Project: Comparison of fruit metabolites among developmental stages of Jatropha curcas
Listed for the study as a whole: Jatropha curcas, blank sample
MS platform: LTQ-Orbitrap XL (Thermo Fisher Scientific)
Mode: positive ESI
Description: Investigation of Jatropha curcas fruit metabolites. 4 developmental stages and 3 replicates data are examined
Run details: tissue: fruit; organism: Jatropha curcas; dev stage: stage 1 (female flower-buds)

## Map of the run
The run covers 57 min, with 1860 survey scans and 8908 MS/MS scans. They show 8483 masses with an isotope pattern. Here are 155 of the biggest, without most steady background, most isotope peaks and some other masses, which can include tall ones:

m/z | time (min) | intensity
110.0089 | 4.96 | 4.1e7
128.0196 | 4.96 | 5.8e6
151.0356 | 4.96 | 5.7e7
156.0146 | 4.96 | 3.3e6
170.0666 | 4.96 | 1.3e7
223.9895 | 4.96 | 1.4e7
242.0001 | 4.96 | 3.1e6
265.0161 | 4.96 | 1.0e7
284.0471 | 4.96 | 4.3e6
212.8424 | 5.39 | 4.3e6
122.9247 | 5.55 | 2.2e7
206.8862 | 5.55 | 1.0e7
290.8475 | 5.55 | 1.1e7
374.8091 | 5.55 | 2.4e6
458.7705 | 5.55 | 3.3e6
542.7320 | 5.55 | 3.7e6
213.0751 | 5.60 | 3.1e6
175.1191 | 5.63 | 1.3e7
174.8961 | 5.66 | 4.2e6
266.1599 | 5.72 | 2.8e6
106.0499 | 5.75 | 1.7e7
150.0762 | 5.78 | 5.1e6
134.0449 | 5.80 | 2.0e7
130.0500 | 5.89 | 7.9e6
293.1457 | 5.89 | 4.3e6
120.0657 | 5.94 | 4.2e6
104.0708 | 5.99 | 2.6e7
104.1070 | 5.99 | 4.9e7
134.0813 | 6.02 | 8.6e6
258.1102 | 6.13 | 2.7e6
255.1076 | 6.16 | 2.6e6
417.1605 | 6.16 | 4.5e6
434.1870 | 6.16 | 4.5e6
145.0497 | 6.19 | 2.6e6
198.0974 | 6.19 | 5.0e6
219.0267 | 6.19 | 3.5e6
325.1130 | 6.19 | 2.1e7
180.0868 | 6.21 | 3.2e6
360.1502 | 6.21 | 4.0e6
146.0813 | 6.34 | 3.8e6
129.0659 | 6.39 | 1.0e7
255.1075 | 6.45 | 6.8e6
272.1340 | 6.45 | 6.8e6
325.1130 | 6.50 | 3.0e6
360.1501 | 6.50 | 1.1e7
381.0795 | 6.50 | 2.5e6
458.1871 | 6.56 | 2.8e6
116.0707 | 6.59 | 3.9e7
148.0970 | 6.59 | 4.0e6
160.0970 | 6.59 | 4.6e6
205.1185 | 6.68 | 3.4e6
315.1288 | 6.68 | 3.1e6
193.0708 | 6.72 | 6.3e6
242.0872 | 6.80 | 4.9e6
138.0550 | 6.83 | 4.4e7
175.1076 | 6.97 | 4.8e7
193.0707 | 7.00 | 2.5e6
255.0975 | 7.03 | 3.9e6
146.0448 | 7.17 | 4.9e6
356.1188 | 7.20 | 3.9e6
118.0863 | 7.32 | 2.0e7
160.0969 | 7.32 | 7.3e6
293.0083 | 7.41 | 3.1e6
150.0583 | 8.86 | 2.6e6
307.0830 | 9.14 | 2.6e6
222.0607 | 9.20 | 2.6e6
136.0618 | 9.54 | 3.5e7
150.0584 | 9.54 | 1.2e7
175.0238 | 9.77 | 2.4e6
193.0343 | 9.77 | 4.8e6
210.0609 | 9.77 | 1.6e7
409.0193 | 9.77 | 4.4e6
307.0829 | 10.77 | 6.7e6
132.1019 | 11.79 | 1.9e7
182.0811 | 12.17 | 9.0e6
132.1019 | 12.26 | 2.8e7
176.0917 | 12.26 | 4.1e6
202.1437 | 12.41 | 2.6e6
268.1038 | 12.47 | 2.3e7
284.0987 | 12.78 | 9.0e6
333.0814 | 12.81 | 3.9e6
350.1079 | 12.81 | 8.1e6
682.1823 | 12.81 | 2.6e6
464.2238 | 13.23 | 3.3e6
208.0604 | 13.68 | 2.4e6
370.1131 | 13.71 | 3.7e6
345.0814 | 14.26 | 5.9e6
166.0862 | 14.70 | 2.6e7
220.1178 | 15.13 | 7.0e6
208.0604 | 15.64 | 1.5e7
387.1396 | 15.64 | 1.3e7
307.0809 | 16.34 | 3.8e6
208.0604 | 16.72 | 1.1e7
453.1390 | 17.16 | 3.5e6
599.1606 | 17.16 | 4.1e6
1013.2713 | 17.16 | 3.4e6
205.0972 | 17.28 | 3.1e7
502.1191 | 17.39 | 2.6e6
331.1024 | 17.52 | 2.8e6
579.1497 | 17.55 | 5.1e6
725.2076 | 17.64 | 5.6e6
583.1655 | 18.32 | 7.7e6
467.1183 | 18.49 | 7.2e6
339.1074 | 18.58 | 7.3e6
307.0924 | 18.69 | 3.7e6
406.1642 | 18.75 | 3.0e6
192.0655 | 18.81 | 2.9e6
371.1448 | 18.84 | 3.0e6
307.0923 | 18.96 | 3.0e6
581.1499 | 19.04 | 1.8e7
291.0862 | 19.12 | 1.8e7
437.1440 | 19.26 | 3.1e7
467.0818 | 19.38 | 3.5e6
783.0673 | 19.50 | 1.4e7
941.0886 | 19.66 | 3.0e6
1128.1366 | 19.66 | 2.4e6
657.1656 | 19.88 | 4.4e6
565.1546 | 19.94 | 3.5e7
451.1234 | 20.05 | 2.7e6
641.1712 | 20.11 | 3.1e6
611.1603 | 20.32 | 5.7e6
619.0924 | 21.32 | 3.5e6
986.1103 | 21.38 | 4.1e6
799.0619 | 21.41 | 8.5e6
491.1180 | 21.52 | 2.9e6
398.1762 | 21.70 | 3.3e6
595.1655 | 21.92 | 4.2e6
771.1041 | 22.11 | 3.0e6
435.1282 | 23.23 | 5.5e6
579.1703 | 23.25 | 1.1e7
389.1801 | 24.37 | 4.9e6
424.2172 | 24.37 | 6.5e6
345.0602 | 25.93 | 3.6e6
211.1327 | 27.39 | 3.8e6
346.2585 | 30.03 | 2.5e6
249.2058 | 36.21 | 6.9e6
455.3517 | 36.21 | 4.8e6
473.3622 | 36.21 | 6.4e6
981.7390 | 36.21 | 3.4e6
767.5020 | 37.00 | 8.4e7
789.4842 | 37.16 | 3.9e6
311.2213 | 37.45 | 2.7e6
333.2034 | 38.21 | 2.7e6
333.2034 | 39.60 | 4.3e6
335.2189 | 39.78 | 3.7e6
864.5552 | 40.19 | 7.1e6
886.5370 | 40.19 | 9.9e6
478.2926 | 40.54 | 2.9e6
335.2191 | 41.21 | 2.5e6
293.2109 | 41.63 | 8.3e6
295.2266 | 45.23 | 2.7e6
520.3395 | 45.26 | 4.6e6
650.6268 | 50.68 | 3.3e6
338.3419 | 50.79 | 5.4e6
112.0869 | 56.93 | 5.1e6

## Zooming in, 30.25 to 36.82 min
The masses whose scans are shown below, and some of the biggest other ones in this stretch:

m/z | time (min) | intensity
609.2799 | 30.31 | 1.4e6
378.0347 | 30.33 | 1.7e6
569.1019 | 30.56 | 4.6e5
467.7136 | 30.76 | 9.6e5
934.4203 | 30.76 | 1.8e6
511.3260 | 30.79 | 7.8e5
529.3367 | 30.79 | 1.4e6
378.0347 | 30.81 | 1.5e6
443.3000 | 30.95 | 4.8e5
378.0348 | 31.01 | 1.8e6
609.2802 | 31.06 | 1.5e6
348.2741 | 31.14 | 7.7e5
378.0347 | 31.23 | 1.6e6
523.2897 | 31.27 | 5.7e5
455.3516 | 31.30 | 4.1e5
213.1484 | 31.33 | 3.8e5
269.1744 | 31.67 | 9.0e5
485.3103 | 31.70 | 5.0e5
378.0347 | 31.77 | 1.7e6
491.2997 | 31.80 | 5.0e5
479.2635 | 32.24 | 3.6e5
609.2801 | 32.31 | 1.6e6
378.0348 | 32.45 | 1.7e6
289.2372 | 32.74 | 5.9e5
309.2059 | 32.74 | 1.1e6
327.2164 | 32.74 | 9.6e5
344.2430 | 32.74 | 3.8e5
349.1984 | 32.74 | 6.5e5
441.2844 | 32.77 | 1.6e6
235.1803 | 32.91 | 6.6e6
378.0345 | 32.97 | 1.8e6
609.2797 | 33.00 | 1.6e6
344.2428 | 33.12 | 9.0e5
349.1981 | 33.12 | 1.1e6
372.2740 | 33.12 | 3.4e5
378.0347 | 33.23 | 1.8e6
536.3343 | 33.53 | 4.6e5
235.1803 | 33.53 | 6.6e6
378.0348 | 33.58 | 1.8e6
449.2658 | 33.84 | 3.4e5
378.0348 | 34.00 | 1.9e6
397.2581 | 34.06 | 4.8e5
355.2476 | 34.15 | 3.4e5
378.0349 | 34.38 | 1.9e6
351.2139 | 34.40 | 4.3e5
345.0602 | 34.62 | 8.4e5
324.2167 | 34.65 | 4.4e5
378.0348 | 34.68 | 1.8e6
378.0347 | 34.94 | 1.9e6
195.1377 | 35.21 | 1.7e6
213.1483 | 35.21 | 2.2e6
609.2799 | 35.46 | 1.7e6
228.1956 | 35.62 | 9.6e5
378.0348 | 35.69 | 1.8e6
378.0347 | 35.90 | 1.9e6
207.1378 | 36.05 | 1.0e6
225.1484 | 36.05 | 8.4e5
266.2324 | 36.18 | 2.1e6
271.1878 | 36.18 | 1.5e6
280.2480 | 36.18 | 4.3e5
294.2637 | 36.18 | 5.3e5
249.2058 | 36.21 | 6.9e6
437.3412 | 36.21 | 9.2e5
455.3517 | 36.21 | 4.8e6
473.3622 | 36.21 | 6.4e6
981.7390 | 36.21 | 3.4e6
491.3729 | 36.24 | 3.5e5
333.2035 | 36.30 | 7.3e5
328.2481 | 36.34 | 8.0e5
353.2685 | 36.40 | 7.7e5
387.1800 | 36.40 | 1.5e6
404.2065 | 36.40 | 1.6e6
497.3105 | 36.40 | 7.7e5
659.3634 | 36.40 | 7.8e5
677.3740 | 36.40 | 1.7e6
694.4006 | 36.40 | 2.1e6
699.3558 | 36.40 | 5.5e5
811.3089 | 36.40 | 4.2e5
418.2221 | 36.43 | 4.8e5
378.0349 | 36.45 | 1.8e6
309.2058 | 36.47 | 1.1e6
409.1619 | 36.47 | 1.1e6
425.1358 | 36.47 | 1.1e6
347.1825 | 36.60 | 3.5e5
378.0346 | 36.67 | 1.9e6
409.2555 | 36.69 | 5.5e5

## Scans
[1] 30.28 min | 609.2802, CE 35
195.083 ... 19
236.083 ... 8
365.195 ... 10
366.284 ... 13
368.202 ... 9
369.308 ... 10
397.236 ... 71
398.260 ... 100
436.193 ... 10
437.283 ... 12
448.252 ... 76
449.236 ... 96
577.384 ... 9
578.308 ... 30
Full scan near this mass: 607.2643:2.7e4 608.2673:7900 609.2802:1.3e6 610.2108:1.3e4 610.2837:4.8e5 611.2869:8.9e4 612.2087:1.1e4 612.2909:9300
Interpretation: [M+H]+ of C33H40N2O9; best candidate, uncertain: Reserpine, COC(=O)C1C2CC3c4[nH]c5cc(OC)ccc5c4CCN3CC2CC(OC(=O)c2cc(OC)c(OC)c(OC)c2)C1OC. This scan alone may not settle the call.
Chance of each structure for C33H40N2O9 [M+H]+:
- Reserpine, COC(=O)C1C2CC3c4[nH]c5cc(OC)ccc5c4CCN3CC2CC(OC(=O)c2cc(OC)c(OC)c(OC)c2)C1OC (0.58)
- Methoserpidine, COC(=O)C1C2CC3c4[nH]c5ccc(OC)cc5c4CCN3CC2CC(OC(=O)c2cc(OC)c(OC)c(OC)c2)C1OC (0.04)
- not listed (0.38)
Peaks:
- 368.202: C26H26NO+
- 436.193: C22H30NO8+

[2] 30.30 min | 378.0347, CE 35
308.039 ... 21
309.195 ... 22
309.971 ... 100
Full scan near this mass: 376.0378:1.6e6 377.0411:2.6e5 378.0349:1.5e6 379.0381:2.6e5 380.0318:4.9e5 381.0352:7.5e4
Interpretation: Likely inorganic or metal-containing ion. This scan alone may not settle the call.

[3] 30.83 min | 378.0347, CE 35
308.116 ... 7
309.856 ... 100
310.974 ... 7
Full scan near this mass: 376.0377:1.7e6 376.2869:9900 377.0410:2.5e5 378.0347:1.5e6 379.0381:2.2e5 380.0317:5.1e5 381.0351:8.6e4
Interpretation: Likely inorganic or metal-containing ion. This scan alone may not settle the call.

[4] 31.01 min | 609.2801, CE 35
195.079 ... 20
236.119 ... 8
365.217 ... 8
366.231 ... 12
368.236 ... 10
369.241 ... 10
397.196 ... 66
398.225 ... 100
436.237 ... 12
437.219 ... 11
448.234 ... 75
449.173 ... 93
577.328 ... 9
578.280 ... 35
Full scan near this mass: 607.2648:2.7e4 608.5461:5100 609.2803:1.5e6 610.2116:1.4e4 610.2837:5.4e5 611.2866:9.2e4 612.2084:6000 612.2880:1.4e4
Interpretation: Tentative composition C33H41N2O9+. This scan alone may not settle the call.
Peaks:
- 195.079: C14H11O+
- 365.217: C17H33O8+
- 368.236: C27H30N+
- 448.234: C24H34NO7+

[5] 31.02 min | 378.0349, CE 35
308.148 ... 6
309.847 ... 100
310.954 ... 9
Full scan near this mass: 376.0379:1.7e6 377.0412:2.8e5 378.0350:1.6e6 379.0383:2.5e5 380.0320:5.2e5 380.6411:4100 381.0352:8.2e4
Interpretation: Likely inorganic or metal-containing ion. This scan alone may not settle the call.

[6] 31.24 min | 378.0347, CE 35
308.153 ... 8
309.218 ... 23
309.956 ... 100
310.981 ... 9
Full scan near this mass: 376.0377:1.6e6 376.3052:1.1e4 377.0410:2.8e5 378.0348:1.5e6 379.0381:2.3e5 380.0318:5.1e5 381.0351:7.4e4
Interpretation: Likely inorganic or metal-containing ion.

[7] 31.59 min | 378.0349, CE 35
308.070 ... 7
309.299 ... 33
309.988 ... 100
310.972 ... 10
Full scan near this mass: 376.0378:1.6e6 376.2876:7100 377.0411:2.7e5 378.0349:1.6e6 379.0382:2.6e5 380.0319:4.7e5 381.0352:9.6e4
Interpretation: Likely inorganic or metal-containing ion.

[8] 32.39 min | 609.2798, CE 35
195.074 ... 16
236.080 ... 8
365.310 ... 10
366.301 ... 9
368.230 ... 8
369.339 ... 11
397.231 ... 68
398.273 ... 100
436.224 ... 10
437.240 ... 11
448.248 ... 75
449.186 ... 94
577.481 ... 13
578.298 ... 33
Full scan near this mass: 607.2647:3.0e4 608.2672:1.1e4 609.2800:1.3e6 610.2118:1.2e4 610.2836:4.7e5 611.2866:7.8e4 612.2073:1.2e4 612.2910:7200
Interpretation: [M+H]+ of C33H40N2O9; best candidate, uncertain: Reserpine, COC(=O)C1C2CC3c4[nH]c5cc(OC)ccc5c4CCN3CC2CC(OC(=O)c2cc(OC)c(OC)c(OC)c2)C1OC. This scan alone may not settle the call.
Chance of each structure for C33H40N2O9 [M+H]+:
- Reserpine, COC(=O)C1C2CC3c4[nH]c5cc(OC)ccc5c4CCN3CC2CC(OC(=O)c2cc(OC)c(OC)c(OC)c2)C1OC (0.58)
- Methoserpidine, COC(=O)C1C2CC3c4[nH]c5ccc(OC)cc5c4CCN3CC2CC(OC(=O)c2cc(OC)c(OC)c(OC)c2)C1OC (0.08)
- not listed (0.34)
Peaks:
- 448.248: C28H34NO4+

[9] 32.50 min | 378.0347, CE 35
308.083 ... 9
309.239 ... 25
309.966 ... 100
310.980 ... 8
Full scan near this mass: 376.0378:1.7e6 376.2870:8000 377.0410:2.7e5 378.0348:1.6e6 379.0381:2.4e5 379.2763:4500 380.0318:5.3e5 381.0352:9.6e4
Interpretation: Likely inorganic or metal-containing ion.

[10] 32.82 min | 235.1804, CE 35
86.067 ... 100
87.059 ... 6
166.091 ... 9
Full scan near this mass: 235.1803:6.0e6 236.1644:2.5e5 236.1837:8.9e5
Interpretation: Tentative composition C14H23N2O+. Much of the strong signal is not assigned to this ion.

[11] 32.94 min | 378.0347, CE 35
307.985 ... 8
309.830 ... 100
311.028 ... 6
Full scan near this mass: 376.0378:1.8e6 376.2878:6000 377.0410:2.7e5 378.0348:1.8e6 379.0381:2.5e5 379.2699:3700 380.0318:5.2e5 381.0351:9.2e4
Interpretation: Likely inorganic or metal-containing ion. This scan alone may not settle the call.

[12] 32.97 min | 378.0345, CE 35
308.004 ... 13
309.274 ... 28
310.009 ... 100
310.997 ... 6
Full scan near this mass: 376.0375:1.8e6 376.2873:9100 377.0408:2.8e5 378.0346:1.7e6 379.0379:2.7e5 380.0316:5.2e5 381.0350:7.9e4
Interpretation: Likely inorganic or metal-containing ion. This scan alone may not settle the call.

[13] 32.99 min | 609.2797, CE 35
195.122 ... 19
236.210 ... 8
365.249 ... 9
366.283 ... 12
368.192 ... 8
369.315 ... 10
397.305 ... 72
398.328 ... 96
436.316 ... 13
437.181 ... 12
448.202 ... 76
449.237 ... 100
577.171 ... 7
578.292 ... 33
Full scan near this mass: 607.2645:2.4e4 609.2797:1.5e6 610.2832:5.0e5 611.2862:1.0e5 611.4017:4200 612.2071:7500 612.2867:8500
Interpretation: Tentative composition C33H41N2O9+. This scan alone may not settle the call. Much of the strong signal is not assigned to this ion.

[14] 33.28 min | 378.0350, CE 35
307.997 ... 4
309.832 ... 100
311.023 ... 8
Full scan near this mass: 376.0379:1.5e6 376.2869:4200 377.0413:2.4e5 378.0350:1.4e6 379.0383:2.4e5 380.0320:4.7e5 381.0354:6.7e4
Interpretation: Likely inorganic or metal-containing ion. This scan alone may not settle the call.

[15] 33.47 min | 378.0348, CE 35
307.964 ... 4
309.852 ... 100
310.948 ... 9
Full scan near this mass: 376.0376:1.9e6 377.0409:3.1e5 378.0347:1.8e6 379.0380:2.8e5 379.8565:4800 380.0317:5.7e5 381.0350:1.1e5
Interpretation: Likely inorganic or metal-containing ion. This scan alone may not settle the call.

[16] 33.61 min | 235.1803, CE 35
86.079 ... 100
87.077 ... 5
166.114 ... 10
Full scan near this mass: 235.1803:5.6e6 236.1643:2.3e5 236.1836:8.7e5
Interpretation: Tentative composition C14H23N2O+. Much of the strong signal is not assigned to this ion.

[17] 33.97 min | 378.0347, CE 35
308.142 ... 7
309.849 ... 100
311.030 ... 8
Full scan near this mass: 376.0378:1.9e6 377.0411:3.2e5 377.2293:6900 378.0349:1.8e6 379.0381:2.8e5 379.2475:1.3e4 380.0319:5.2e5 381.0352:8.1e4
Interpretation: Likely inorganic or metal-containing ion. This scan alone may not settle the call.

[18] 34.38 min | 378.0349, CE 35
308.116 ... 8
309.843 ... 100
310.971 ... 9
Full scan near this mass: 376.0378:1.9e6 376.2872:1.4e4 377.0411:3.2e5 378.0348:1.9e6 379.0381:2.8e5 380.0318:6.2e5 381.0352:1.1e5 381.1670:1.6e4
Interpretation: Likely inorganic or metal-containing ion. This scan alone may not settle the call.

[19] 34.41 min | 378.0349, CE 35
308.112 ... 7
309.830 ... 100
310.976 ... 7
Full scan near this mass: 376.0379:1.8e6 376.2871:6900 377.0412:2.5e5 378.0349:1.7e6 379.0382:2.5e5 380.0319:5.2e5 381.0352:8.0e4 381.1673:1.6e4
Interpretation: Likely inorganic or metal-containing ion. This scan alone may not settle the call.

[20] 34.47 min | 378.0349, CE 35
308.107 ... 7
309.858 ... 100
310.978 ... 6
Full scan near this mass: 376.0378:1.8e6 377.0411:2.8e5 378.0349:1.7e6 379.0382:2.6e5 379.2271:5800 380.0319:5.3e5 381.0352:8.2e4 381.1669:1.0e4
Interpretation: Likely inorganic or metal-containing ion. This scan alone may not settle the call.

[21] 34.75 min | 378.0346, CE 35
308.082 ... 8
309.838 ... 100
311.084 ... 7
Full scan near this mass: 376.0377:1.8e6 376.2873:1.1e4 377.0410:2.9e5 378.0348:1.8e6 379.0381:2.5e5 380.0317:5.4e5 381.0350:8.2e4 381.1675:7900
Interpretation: Likely inorganic or metal-containing ion. This scan alone may not settle the call.

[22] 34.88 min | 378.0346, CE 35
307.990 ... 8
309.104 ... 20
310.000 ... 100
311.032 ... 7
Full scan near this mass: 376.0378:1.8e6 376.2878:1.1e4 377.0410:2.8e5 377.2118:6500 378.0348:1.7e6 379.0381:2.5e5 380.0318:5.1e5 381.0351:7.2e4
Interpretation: Likely inorganic or metal-containing ion. This scan alone may not settle the call.

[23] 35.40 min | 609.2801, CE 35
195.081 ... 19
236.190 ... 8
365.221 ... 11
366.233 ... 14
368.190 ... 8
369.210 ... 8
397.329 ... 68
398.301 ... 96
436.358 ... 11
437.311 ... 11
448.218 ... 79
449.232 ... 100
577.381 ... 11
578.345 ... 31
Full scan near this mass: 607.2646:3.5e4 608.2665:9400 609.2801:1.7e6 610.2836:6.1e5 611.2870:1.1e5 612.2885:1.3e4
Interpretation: [M+H]+ of C33H40N2O9; best candidate, uncertain: Reserpine, COC(=O)C1C2CC3c4[nH]c5cc(OC)ccc5c4CCN3CC2CC(OC(=O)c2cc(OC)c(OC)c(OC)c2)C1OC. This scan alone may not settle the call.
Chance of each structure for C33H40N2O9 [M+H]+:
- Reserpine, COC(=O)C1C2CC3c4[nH]c5cc(OC)ccc5c4CCN3CC2CC(OC(=O)c2cc(OC)c(OC)c(OC)c2)C1OC (0.58)
- Methoserpidine, COC(=O)C1C2CC3c4[nH]c5ccc(OC)cc5c4CCN3CC2CC(OC(=O)c2cc(OC)c(OC)c(OC)c2)C1OC (0.08)
- not listed (0.34)
Peaks:
- 195.081: C14H11O+
- 368.190: C15H30NO9+

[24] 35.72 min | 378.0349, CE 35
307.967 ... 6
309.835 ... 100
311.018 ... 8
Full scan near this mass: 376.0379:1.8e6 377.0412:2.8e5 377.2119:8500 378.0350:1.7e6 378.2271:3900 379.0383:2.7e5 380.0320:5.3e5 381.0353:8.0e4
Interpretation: Likely inorganic or metal-containing ion. This scan alone may not settle the call.

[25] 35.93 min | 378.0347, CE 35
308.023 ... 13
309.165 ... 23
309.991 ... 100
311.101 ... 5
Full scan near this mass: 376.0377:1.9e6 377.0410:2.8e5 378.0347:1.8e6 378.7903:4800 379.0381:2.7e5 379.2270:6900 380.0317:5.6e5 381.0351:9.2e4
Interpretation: Likely inorganic or metal-containing ion. This scan alone may not settle the call.

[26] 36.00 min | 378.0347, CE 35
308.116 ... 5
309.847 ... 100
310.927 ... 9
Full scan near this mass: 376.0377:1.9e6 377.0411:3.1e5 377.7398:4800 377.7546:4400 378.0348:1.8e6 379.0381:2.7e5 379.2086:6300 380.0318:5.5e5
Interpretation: Likely inorganic or metal-containing ion. This scan alone may not settle the call.

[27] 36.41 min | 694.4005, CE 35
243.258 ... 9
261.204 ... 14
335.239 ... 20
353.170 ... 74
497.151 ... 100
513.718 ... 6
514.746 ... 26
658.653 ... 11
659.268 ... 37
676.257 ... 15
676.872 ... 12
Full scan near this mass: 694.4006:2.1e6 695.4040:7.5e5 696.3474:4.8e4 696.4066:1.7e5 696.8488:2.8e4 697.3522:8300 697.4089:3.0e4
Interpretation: Tentative composition C33H60NO14+. Another ion of the same compound would help confirm this. Much of the strong signal is not assigned to this ion.

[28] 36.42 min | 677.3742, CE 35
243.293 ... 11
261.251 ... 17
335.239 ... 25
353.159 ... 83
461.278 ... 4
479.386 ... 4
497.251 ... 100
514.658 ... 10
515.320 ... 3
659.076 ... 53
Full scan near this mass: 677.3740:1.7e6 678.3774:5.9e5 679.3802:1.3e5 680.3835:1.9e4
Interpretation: Tentative composition C33H57O14+. This scan alone may not settle the call. Much of the strong signal is not assigned to this ion.

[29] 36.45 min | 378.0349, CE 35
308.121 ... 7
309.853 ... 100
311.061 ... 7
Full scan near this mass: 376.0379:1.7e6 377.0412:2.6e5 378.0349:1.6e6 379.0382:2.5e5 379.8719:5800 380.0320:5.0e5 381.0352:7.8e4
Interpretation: Likely inorganic or metal-containing ion. This scan alone may not settle the call.

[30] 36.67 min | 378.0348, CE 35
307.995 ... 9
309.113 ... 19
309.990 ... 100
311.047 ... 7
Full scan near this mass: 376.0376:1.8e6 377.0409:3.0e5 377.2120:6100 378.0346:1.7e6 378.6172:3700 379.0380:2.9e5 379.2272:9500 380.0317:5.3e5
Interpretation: Likely inorganic or metal-containing ion. This scan alone may not settle the call.

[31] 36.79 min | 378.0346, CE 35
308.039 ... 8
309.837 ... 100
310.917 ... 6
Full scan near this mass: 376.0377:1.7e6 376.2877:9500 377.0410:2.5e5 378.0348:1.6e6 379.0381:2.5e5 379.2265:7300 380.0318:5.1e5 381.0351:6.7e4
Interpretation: Likely inorganic or metal-containing ion. This scan alone may not settle the call.

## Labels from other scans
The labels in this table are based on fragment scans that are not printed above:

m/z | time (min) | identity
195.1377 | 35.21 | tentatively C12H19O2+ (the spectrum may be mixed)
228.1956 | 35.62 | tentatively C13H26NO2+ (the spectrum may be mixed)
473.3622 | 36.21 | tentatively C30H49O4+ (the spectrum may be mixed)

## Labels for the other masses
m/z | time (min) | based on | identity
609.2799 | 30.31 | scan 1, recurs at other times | tentatively Reserpine, C33H40N2O9 [M+H]+, often an added standard (perhaps background, or a peak's tail)
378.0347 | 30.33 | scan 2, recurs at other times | probably an inorganic or metal-containing ion (perhaps background, or a peak's tail)
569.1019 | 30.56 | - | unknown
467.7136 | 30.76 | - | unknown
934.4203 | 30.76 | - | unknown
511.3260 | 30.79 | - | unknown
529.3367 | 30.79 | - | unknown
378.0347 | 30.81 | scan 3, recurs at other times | probably an inorganic or metal-containing ion (perhaps background, or a peak's tail)
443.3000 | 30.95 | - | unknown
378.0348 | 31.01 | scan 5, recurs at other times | probably an inorganic or metal-containing ion (perhaps background, or a peak's tail)
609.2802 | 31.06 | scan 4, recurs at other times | tentatively C33H41N2O9+ (perhaps background, or a peak's tail)
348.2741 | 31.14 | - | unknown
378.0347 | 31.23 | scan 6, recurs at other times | probably an inorganic or metal-containing ion (perhaps background, or a peak's tail)
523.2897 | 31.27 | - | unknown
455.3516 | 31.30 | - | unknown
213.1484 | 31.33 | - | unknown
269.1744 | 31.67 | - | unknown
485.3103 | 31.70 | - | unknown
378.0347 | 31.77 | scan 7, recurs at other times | probably an inorganic or metal-containing ion (perhaps background, or a peak's tail)
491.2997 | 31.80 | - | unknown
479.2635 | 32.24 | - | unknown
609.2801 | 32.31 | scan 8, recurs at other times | tentatively Reserpine, C33H40N2O9 [M+H]+, often an added standard (perhaps background, or a peak's tail)
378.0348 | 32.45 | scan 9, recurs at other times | probably an inorganic or metal-containing ion (perhaps background, or a peak's tail)
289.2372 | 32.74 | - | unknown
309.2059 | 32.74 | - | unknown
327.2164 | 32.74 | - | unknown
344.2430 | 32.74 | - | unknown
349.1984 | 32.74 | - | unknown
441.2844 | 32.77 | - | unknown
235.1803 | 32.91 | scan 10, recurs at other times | tentatively C14H23N2O+ (the spectrum may be mixed) (perhaps background, or a peak's tail)
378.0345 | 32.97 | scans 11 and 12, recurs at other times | probably an inorganic or metal-containing ion (perhaps background, or a peak's tail)
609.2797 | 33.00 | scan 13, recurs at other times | tentatively C33H41N2O9+ (the spectrum may be mixed) (perhaps background, or a peak's tail)
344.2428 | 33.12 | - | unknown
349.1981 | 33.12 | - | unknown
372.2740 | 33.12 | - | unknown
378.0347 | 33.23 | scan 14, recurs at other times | probably an inorganic or metal-containing ion (perhaps background, or a peak's tail)
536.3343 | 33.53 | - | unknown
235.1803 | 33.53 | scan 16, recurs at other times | tentatively C14H23N2O+ (the spectrum may be mixed) (perhaps background, or a peak's tail)
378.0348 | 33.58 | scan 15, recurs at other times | probably an inorganic or metal-containing ion (perhaps background, or a peak's tail)
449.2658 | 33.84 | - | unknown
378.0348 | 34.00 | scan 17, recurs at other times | probably an inorganic or metal-containing ion (perhaps background, or a peak's tail)
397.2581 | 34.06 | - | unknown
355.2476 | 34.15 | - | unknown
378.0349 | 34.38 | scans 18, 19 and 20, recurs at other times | probably an inorganic or metal-containing ion (perhaps background, or a peak's tail)
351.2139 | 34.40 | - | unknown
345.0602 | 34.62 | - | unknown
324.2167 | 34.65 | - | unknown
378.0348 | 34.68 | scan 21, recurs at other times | probably an inorganic or metal-containing ion (perhaps background, or a peak's tail)
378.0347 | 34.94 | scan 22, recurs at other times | probably an inorganic or metal-containing ion (perhaps background, or a peak's tail)
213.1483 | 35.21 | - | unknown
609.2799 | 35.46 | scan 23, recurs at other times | tentatively Reserpine, C33H40N2O9 [M+H]+, often an added standard (perhaps background, or a peak's tail)
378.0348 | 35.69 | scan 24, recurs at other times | probably an inorganic or metal-containing ion (perhaps background, or a peak's tail)
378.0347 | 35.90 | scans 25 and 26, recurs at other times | probably an inorganic or metal-containing ion (perhaps background, or a peak's tail)
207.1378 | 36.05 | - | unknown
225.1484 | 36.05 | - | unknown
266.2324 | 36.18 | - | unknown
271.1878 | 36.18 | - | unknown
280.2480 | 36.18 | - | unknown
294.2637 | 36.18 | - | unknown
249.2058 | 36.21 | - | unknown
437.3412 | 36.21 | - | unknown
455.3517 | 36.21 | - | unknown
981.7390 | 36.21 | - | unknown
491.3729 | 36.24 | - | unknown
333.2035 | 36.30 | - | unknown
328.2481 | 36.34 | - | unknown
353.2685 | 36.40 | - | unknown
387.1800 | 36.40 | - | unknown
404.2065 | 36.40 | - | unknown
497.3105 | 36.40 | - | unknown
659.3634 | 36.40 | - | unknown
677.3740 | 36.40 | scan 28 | tentatively C33H57O14+ (the spectrum may be mixed)
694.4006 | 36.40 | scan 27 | tentatively C33H60NO14+ (the spectrum may be mixed)
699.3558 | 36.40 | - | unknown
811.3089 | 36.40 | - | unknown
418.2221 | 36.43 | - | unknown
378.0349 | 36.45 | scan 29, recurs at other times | probably an inorganic or metal-containing ion (perhaps background, or a peak's tail)
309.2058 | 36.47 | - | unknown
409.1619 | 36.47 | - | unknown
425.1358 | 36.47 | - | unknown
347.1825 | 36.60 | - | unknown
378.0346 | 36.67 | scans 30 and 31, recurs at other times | probably an inorganic or metal-containing ion (perhaps background, or a peak's tail)
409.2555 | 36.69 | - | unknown